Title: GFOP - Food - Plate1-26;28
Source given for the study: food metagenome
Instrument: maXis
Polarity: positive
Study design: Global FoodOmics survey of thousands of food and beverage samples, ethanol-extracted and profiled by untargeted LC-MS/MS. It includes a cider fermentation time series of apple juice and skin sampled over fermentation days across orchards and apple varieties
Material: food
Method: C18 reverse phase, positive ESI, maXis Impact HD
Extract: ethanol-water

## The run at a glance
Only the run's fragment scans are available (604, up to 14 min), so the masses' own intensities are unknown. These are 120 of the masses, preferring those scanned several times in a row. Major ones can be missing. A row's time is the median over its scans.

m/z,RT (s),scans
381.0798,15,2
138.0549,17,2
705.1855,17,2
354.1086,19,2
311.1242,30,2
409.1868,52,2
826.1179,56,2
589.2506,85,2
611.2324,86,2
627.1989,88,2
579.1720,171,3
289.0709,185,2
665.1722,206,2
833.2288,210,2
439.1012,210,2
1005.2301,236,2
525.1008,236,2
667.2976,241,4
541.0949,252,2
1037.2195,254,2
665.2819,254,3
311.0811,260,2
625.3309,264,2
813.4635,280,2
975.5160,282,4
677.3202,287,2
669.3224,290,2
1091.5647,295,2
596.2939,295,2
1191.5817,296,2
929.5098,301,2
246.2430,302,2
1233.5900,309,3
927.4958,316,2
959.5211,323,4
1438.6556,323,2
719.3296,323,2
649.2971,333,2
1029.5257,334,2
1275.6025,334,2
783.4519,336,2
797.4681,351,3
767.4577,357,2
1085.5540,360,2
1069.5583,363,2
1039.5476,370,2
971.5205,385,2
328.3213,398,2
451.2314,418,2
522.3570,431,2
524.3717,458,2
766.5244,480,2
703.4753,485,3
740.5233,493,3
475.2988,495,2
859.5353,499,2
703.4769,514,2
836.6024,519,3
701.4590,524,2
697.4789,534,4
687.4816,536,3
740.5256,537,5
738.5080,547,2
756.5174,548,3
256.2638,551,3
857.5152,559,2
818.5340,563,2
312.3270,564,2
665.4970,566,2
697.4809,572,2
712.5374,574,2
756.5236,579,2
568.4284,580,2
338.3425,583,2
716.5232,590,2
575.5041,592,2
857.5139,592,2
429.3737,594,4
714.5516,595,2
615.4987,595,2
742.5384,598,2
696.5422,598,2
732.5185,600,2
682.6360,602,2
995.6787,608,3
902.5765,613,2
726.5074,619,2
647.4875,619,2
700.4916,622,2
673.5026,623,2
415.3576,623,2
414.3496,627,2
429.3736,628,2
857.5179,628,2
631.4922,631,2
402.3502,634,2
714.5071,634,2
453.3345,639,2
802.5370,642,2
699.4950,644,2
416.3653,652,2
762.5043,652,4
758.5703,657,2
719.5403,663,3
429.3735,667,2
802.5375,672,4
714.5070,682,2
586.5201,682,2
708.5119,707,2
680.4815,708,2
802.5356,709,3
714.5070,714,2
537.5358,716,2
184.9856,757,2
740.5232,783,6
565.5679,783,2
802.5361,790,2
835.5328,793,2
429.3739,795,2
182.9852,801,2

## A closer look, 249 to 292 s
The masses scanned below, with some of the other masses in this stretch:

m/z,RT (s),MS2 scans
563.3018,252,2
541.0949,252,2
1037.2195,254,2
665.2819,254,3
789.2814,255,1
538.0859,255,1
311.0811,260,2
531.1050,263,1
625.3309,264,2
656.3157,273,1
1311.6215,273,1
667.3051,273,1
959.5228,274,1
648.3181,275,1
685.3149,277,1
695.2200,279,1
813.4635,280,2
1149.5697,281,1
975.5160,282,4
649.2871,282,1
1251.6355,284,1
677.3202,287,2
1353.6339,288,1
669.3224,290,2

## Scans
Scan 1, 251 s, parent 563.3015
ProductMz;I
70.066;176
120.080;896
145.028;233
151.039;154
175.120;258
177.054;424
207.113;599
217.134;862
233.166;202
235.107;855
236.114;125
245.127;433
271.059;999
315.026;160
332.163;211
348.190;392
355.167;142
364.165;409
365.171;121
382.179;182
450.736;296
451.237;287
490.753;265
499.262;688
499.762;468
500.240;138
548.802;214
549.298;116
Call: Low-mass fragments fit 120.080 C8H10N+, 70.066 C4H8N+. Often a marker: 120.080 (phenylalanine immonium), 70.066 (proline immonium); isomers are possible. No formula scored well. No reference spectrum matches.

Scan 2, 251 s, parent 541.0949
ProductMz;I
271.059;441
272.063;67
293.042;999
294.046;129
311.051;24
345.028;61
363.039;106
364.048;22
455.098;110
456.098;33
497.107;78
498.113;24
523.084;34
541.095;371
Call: Likely Malonylgenistin, O=C(O)CC(=O)OCC1OC(Oc2cc(O)c3c(=O)c(-c4ccc(O)cc4)coc3c2)C(O)C(O)C1O or a close isomer (C24H22O13, [M+Na]+).
Annotated peaks: 271.059: C15H11O5+ | 293.042: C15H10NaO5+ | 455.098: C23H19O10+ | 497.107: C23H22NaO11+ | 541.095: precursor
Candidates for C24H22O13 [M+Na]+, with the chance of each: Malonylgenistin, O=C(O)CC(=O)OCC1OC(Oc2cc(O)c3c(=O)c(-c4ccc(O)cc4)coc3c2)C(O)C(O)C1O: 23% | O=C(O)CC(=O)OCC1OC(Oc2cc(O)c3c(=O)cc(-c4ccc(O)cc4)oc3c2)C(O)C(O)C1O: 16% | other: 61%

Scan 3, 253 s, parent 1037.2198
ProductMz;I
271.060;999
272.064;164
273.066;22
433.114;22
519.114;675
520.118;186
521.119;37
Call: Elutes with scan 2, and the two masses fit one molecule, C24H22O13, as [M+Na]+ there and [2M+H]+ here. So this ion is probably C48H45O26+.
Annotated peaks: 271.060: C15H11O5+ | 519.114: C24H23O13+

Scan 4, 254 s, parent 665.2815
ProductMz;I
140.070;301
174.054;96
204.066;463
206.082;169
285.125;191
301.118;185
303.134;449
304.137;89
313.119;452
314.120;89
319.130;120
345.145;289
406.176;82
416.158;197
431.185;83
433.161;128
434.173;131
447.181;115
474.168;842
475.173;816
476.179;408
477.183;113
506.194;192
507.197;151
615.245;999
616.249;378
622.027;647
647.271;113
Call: Ion C34H41N4O10+, likely [M+H]+ of C34H40N4O10; structure open.
Annotated peaks: 140.070: C7H10NO2+ | 174.054: C10H8NO2+ | 204.066: C11H10NO3+ | 206.082: C11H12NO3+ | 285.125: C19H15N3+• | 301.118: C16H17N2O4+ | 303.134: C16H19N2O4+ | 313.119: C17H17N2O4+ | 319.130: C16H19N2O5+ | 345.145: C18H21N2O5+ | 406.176: C23H24N3O4+ | 416.158: C21H24N2O7+• | 431.185: C27H27O5+ | 433.161: C21H25N2O8+ | 447.181: C27H27O6+ | 507.197: C24H31N2O10+ | 615.245: C33H35N4O8+ | 647.271: C34H39N4O9+

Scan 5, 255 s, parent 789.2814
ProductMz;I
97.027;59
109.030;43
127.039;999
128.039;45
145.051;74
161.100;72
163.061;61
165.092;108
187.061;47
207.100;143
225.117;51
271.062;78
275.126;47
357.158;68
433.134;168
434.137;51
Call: Low-mass fragments fit 165.092 C10H13O2+, 127.039 C6H7O3+. No formula scored well. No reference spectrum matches.

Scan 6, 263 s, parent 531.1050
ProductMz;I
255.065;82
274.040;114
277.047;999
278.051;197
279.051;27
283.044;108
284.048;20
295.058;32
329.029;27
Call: The ion is C30H20NaO8+.
Annotated peaks: 255.065: C15H11O4+ | 277.047: C15H10NaO4+ | 283.044: C12H11O8+

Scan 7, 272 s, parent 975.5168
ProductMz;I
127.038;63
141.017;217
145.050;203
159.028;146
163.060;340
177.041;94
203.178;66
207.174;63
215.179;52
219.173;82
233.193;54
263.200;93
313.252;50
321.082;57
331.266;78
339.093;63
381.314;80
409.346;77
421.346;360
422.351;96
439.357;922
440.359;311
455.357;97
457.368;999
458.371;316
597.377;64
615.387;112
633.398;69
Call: Ion C48H79O20+, likely [M+H]+ of C48H78O20; structure open.
Annotated peaks: 127.038: C6H7O3+ | 141.017: C6H5O4+ | 145.050: C6H9O4+ | 159.028: C6H7O5+ | 163.060: C6H11O5+ | 207.174: C14H23O+ | 215.179: C16H23+ | 263.200: C17H27O2+ | 313.252: C22H33O+ | 321.082: C12H17O10+ | 339.093: C12H19O11+ | 381.314: C27H41O+ | 409.346: C29H45O+ | 421.346: C30H45O+ | 439.357: C30H47O2+ | 457.368: C30H49O3+ | 597.377: C36H53O7+ | 615.387: C36H55O8+ | 633.398: C36H57O9+

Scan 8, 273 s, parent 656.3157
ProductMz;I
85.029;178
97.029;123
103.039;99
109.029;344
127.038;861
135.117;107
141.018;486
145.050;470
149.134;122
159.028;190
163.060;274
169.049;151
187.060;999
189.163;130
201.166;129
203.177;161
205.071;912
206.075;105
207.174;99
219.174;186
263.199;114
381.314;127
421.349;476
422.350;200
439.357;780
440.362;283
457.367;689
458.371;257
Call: Low-mass fragments fit 135.117 C10H15+, 109.029 C6H5O2+, 103.039 C4H7O3+, 97.029 C5H5O2+, 85.029 C4H5O2+. No formula scored well. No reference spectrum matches.

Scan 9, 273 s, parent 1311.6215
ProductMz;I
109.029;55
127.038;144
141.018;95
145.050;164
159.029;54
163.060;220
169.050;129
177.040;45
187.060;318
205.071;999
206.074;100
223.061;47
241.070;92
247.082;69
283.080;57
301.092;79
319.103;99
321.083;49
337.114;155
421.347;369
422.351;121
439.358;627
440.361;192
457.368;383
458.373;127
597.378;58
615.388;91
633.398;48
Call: The ion is C61H99O30+.
Annotated peaks: 109.029: C6H5O2+ | 127.038: C6H7O3+ | 141.018: C6H5O4+ | 145.050: C6H9O4+ | 159.029: C6H7O5+ | 163.060: C6H11O5+ | 169.050: C8H9O4+ | 177.040: C6H9O6+ | 187.060: C8H11O5+ | 205.071: C8H13O6+ | 241.070: C11H13O6+ | 247.082: C10H15O7+ | 283.080: C13H15O7+ | 301.092: C13H17O8+ | 319.103: C13H19O9+ | 321.083: C12H17O10+ | 337.114: C13H21O10+ | 421.347: C30H45O+ | 439.358: C30H47O2+ | 457.368: C30H49O3+

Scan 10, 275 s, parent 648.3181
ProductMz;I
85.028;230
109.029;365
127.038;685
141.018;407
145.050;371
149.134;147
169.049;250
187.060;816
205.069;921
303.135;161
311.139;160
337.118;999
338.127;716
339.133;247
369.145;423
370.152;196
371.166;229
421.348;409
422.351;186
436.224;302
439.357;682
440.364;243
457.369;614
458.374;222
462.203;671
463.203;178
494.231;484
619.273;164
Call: Low-mass fragments fit 109.029 C6H5O2+, 85.028 C4H5O2+. No formula scored well. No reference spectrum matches.

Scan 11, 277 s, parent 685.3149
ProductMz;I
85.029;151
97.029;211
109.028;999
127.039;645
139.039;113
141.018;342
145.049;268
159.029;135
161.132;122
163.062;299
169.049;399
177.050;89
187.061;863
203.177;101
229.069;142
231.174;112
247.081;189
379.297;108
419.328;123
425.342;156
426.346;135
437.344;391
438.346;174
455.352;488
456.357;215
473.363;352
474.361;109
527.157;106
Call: Low-mass fragments fit 161.132 C12H17+, 127.039 C6H7O3+, 97.029 C5H5O2+, 85.029 C4H5O2+. No formula scored well. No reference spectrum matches.

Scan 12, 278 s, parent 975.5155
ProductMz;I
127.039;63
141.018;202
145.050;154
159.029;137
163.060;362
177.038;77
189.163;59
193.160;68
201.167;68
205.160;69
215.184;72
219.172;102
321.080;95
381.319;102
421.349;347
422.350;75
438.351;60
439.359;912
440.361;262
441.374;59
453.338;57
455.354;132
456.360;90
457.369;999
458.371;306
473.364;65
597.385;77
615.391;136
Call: Ion C48H79O20+, likely [M+H]+ of C48H78O20; structure open.
Annotated peaks: 127.039: C6H7O3+ | 141.018: C6H5O4+ | 145.050: C6H9O4+ | 159.029: C6H7O5+ | 163.060: C6H11O5+ | 189.163: C14H21+ | 439.359: C30H47O2+ | 441.374: C30H49O2+ | 453.338: C30H45O3+ | 455.354: C30H47O3+ | 457.369: C30H49O3+ | 473.364: C30H49O4+ | 597.385: C29H57O12+ | 615.391: C36H55O8+

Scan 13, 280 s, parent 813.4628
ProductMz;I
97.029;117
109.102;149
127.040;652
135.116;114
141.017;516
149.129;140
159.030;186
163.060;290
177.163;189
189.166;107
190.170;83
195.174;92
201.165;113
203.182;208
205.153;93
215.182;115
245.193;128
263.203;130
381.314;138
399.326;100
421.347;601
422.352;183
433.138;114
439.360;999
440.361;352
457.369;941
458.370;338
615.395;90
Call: Low-mass fragments fit 135.116 C10H15+, 109.102 C8H13+, 97.029 C5H5O2+. No formula scored well. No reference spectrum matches.

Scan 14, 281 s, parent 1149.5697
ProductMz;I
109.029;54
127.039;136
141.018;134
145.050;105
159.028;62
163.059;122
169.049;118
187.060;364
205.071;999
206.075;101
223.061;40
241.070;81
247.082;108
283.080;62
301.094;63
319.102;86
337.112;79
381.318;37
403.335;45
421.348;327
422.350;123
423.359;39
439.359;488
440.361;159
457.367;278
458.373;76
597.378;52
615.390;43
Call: Tentatively CC(=O)OC1C(OC2OC(C)C(O)C(O)C2O)C(C)(C)CC2C3=CCC4C5(C)CCC(OC6OC(C(=O)O)C(O)C(OC7OC(CO)C(O)C7O)C6OC6OC(CO)C(O)C(O)C6O)C(C)(C)C5CCC4(C)C3(C)CC(O)C21CO or a related isomer (C55H88O25, [M+H]+).
Annotated peaks: 109.029: C6H5O2+ | 127.039: C6H7O3+ | 141.018: C6H5O4+ | 145.050: C6H9O4+ | 159.028: C6H7O5+ | 163.059: C6H11O5+ | 169.049: C8H9O4+ | 187.060: C8H11O5+ | 205.071: C8H13O6+ | 241.070: C11H13O6+ | 247.082: C10H15O7+ | 283.080: C13H15O7+ | 319.102: C13H19O9+ | 337.112: C13H21O10+ | 403.335: C30H43+ | 421.348: C30H45O+ | 439.359: C30H47O2+ | 457.367: C30H49O3+

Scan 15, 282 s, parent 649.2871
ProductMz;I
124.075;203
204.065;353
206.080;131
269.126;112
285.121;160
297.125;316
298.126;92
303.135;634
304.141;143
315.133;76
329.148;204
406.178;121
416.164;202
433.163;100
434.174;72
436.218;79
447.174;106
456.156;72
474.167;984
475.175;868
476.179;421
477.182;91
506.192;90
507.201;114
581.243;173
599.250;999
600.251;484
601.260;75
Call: Ion C34H41N4O9+, likely [M+H]+ of C34H40N4O9; structure open.
Annotated peaks: 204.065: C11H10NO3+ | 269.126: C13H19NO5+• | 285.121: C13H19NO6+• | 297.125: C20H15N3+• | 303.135: C16H19N2O4+ | 315.133: C17H19N2O4+ | 329.148: C18H21N2O4+ | 416.164: C26H24O5+• | 456.156: C26H22N3O5+ | 474.167: C26H24N3O6+ | 475.175: C28H27O7+ | 506.192: C27H28N3O7+ | 507.201: C29H31O8+ | 599.250: C33H35N4O7+

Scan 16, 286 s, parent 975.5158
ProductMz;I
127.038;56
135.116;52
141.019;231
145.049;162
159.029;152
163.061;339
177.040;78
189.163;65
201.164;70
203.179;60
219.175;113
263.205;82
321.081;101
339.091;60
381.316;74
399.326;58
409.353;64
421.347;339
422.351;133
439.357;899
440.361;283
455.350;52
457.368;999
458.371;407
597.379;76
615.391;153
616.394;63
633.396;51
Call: Ion C48H79O20+, likely [M+H]+ of C48H78O20; structure open.
Annotated peaks: 141.019: C6H5O4+ | 145.049: C6H9O4+ | 159.029: C6H7O5+ | 163.061: C6H11O5+ | 177.040: C6H9O6+ | 189.163: C14H21+ | 201.164: C15H21+ | 203.179: C15H23+ | 219.175: C15H23O+ | 321.081: C12H17O10+ | 339.091: C12H19O11+ | 381.316: C27H41O+ | 399.326: C27H43O2+ | 421.347: C30H45O+ | 439.357: C30H47O2+ | 455.350: C30H47O3+ | 457.368: C30H49O3+ | 597.379: C36H53O7+ | 615.391: C36H55O8+

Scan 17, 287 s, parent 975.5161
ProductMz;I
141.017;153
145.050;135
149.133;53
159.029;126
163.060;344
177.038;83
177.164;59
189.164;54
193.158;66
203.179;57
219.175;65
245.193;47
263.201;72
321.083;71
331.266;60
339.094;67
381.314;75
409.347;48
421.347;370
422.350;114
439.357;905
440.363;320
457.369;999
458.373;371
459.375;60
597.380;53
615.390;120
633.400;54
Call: Ion C48H79O20+, likely [M+H]+ of C48H78O20; structure open.
Annotated peaks: 145.050: C6H9O4+ | 149.133: C11H17+ | 159.029: C6H7O5+ | 163.060: C6H11O5+ | 177.164: C13H21+ | 189.164: C14H21+ | 193.158: C13H21O+ | 203.179: C15H23+ | 219.175: C15H23O+ | 263.201: C17H27O2+ | 321.083: C12H17O10+ | 339.094: C12H19O11+ | 381.314: C27H41O+ | 409.347: C29H45O+ | 421.347: C30H45O+ | 439.357: C30H47O2+ | 457.369: C30H49O3+ | 597.380: C36H53O7+ | 615.390: C36H55O8+ | 633.400: C36H57O9+

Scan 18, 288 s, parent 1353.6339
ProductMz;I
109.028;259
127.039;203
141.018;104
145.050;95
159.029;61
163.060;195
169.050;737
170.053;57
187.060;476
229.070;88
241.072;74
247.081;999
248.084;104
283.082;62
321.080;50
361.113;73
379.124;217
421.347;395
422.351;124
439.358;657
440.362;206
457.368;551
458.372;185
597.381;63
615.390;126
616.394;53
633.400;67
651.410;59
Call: Ion C63H101O31+, likely [M+H]+ of C63H100O31; structure open. Class: Organooxygen compounds.
Annotated peaks: 109.028: C6H5O2+ | 127.039: C6H7O3+ | 141.018: C6H5O4+ | 145.050: C6H9O4+ | 159.029: C6H7O5+ | 163.060: C6H11O5+ | 169.050: C8H9O4+ | 187.060: C8H11O5+ | 229.070: C10H13O6+ | 241.072: C11H13O6+ | 247.081: C10H15O7+ | 283.082: C13H15O7+ | 361.113: C15H21O10+ | 379.124: C15H23O11+ | 421.347: C30H45O+ | 439.358: C30H47O2+ | 457.368: C30H49O3+
Candidates for C63H100O31 [M+H]+, with the chance of each: CC(=O)OCC1OC(OC2C(O)COC(OC3C(O)C(C)(C)CC4C5=CCC6C7(C)CCC(OC8OC(C(=O)O)C(O)C(O)C8OC8OC(CO)C(O)C(O)C8OC8OC(CO)C(O)C(O)C8O)C(C)(CO)C7CCC6(C)C5(C)CCC43C)C2O)C(O)C(O)C1OC(C)=O (in silico): 7% | CC(=O)OCC1OC(OC2C(O)COC(OC3C(O)C(C)(C)CC4C5=CCC6C7(C)CCC(OC8OC(C(=O)O)C(O)C(O)C8OC8OC(CO)C(O)C(O)C8OC8OC(CO)C(O)C(O)C8O)C(C)(CO)C7CCC6(C)C5(C)CCC43C)C2O)C(O)C(OC(C)=O)C1O (in silico): 5% | other: 88%

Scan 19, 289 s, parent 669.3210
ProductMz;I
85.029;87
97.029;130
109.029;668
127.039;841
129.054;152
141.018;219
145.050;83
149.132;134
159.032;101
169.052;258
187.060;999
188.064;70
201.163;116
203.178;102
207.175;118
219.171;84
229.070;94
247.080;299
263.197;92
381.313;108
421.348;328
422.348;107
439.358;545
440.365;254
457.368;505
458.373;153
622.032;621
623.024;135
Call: Low-mass fragments fit 149.132 C11H17+, 127.039 C6H7O3+, 109.029 C6H5O2+, 97.029 C5H5O2+, 85.029 C4H5O2+. No formula scored well. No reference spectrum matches.

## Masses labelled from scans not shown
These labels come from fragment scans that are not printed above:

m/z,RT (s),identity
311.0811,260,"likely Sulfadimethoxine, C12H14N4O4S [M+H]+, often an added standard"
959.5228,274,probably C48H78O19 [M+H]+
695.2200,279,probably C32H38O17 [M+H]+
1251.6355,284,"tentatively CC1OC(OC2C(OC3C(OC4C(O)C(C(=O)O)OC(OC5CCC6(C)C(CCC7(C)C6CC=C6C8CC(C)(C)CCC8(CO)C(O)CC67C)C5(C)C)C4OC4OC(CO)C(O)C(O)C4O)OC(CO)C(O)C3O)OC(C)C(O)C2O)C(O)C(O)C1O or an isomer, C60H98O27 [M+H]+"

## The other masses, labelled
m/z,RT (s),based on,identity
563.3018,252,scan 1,no label
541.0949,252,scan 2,"likely Malonylgenistin or an isomer, C24H22O13 [M+Na]+"
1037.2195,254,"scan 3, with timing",probably [2M+H]+ of the molecule that gives 541.0949 (likely Malonylgenistin or an isomer)
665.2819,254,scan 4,probably C34H40N4O10 [M+H]+
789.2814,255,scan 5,no label
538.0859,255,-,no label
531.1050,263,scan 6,C30H20NaO8+
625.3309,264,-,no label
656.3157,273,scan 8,no label
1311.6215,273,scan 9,C61H99O30+
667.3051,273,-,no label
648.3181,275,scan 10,no label
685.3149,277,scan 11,no label
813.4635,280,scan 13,no label
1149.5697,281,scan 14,"tentatively CC(=O)OC1C(OC2OC(C)C(O)C(O)C2O)C(C)(C)CC2C3=CCC4C5(C)CCC(OC6OC(C(=O)O)C(O)C(OC7OC(CO)C(O)C7O)C6OC6OC(CO)C(O)C(O)C6O)C(C)(C)C5CCC4(C)C3(C)CC(O)C21CO or an isomer, C55H88O25 [M+H]+"
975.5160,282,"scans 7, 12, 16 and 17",probably C48H78O20 [M+H]+
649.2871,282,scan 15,probably C34H40N4O9 [M+H]+
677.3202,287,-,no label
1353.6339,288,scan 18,probably C63H100O31 [M+H]+
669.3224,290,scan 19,no label

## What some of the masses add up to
- At 252 s, 2 masses probably come from one molecule, likely Malonylgenistin or an isomer (C24H22O13): 541.0949 [M+Na]+ and 1037.2195 [2M+H]+.